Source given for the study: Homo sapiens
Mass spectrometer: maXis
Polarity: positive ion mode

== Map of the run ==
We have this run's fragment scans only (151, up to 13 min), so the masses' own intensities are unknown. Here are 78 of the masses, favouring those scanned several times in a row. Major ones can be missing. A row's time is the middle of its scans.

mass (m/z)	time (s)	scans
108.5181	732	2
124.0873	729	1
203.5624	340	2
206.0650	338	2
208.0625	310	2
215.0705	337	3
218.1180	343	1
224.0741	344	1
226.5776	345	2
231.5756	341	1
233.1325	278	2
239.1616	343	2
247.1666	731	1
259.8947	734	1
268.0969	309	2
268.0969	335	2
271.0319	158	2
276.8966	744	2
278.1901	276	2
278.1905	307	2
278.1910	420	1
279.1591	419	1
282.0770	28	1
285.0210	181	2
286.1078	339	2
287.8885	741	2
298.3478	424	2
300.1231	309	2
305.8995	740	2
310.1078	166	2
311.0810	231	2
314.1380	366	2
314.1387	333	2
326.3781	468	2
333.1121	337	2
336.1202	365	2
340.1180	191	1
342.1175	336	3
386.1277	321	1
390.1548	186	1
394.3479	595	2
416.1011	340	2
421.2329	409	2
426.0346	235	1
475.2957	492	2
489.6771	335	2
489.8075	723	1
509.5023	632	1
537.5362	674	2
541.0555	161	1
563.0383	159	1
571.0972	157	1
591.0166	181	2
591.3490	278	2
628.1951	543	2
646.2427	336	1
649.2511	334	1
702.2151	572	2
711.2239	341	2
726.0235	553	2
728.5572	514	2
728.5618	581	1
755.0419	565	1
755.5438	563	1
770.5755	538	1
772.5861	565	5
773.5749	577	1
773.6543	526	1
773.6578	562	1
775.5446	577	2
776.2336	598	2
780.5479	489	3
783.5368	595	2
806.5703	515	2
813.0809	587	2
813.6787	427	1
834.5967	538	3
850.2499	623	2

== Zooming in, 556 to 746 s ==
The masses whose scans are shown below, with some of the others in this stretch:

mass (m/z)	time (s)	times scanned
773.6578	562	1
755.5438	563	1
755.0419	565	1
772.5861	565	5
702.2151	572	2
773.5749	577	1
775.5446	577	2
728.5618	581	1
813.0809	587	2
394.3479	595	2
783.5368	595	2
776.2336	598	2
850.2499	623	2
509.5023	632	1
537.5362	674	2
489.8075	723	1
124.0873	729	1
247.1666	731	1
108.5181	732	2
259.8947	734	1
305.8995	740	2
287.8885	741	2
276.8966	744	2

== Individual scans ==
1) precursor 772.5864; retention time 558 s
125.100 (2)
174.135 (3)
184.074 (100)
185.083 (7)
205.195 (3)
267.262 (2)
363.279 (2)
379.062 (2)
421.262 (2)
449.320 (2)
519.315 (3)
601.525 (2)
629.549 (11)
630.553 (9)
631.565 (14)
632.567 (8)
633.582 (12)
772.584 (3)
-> Composition C43H83NO8P+; not identified further. (p = 0.97). Likely class: Glycerophospholipids.
Assigned peaks:
- 184.074 C5H15NO4P+
- 629.549 C41H73O4+
- 631.565 C41H75O4+
- 633.582 C41H77O4+
- 772.584 precursor

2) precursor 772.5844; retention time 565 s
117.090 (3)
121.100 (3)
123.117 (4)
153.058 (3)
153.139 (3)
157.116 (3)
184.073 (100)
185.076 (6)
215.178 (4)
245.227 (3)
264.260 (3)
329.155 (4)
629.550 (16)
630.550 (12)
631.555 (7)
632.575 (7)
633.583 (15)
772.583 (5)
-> Composition C43H83NO8P+; not identified further. (p = 0.99). Likely class: Glycerophospholipids.
Assigned peaks:
- 184.073 C5H15NO4P+
- 629.550 C41H73O4+
- 632.575 C37H79NO4P+
- 633.583 C41H77O4+
- 772.583 precursor

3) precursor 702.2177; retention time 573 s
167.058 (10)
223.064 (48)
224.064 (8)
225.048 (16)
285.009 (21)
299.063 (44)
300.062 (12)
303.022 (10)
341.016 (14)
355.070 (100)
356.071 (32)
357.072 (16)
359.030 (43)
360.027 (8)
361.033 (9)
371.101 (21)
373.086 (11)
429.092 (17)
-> Likely siloxane background ion. (p = 0.95)

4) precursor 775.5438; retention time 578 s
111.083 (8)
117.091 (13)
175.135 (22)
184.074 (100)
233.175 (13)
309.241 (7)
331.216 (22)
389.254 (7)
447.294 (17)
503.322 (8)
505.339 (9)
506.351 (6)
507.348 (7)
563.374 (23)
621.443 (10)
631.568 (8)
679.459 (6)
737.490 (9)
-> Low-mass fragments fit 117.091 C6H13O2+.

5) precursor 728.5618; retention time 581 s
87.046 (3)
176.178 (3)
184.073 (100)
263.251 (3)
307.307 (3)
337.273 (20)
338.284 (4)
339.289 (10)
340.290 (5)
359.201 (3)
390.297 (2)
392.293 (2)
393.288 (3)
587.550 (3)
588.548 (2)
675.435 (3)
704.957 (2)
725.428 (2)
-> Composition C41H79NO7P+; not identified further. (p = 0.94). Likely class: Glycerophospholipids.
Assigned peaks:
- 184.073 C5H15NO4P+
- 337.273 C21H37O3+
- 338.284 C24H36N+
- 339.289 C21H39O3+

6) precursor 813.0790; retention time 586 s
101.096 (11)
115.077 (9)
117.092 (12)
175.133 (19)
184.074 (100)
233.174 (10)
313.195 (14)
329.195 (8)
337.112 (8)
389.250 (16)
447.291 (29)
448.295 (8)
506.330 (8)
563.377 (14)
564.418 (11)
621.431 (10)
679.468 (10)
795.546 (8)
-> Low-mass fragments fit 101.096 C6H13O+.

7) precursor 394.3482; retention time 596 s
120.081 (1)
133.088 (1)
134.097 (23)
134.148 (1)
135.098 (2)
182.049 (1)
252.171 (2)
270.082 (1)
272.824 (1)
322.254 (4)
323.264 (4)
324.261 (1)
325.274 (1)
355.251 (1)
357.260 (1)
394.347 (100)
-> [M+H]+ of C28H43N; best candidate, uncertain: DODPA, CC(C)(C)CC(C)(C)c1ccc(Nc2ccc(C(C)(C)CC(C)(C)C)cc2)cc1. This scan alone may not settle the call. (p = 0.64).
Assigned peaks:
- 134.097 C9H12N+
- 322.254 C23H32N+ loss of C5H12
- 394.347 precursor
Structure candidates for C28H43N [M+H]+, most likely first:
- DODPA, CC(C)(C)CC(C)(C)c1ccc(Nc2ccc(C(C)(C)CC(C)(C)C)cc2)cc1: 0.64
- CCC(C)CC(C)(C)c1ccc(Nc2ccc(C(C)(C)CC(C)(C)C)cc2)cc1: 0.04
- something else: 0.32

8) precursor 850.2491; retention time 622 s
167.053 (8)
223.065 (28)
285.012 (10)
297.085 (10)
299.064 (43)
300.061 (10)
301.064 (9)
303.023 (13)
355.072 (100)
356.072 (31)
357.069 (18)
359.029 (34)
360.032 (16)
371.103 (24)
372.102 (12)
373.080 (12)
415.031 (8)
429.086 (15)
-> Likely siloxane background ion. (p = 0.95)

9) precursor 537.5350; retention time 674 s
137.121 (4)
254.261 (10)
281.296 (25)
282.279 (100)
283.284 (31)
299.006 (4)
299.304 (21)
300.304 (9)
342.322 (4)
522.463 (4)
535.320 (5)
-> Tentatively N-[2-(hexadecanoylamino)ethyl]hexadecanamide, CCCCCCCCCCCCCCCC(=O)NCCNC(=O)CCCCCCCCCCCCCCC or a related isomer (C34H68N2O2, [M+H]+). (p = 0.67). Likely class: Fatty Acyls.
Assigned peaks:
- 281.296 C18H37N2+
- 282.279 C18H36NO+
- 299.304 C18H39N2O+

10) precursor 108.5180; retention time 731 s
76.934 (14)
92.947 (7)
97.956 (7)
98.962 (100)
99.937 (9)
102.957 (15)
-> Likely inorganic or metal-containing ion. (p = 0.80)

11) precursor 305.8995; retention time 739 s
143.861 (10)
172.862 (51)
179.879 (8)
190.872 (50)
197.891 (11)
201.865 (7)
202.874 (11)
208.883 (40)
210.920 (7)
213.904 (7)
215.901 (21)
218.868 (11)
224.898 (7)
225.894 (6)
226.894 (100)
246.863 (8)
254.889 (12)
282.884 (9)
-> Likely inorganic or metal-containing ion. (p = 0.80)

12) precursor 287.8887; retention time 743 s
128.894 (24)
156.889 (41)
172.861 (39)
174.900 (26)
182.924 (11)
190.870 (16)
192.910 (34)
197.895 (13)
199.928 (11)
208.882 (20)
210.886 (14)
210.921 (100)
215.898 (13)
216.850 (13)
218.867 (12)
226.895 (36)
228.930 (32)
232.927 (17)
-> Likely inorganic or metal-containing ion. (p = 0.65)

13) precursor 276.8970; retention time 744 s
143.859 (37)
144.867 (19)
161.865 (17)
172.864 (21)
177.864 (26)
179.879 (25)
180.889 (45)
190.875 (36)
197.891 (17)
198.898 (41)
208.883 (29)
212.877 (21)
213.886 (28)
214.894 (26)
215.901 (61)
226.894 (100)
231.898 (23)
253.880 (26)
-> Likely inorganic or metal-containing ion. (p = 0.80)

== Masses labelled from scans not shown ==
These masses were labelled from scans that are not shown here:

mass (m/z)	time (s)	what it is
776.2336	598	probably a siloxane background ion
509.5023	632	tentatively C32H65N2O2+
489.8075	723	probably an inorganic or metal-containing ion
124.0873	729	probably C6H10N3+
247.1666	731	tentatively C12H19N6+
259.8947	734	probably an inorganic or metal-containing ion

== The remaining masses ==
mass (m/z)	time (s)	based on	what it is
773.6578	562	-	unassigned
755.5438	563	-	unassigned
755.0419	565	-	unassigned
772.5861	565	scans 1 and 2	C43H83NO8P+
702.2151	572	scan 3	probably a siloxane background ion
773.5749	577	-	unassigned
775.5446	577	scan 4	unassigned
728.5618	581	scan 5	C41H79NO7P+
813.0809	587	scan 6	unassigned
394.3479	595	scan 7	tentatively DODPA, C28H43N [M+H]+, usually a lab contaminant
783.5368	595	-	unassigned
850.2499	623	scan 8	probably a siloxane background ion
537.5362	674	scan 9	tentatively N-[2-(hexadecanoylamino)ethyl]hexadecanamide or an isomer, C34H68N2O2 [M+H]+, usually a lab contaminant
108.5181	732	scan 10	probably an inorganic or metal-containing ion
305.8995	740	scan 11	probably an inorganic or metal-containing ion
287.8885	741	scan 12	probably an inorganic or metal-containing ion
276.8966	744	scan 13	probably an inorganic or metal-containing ion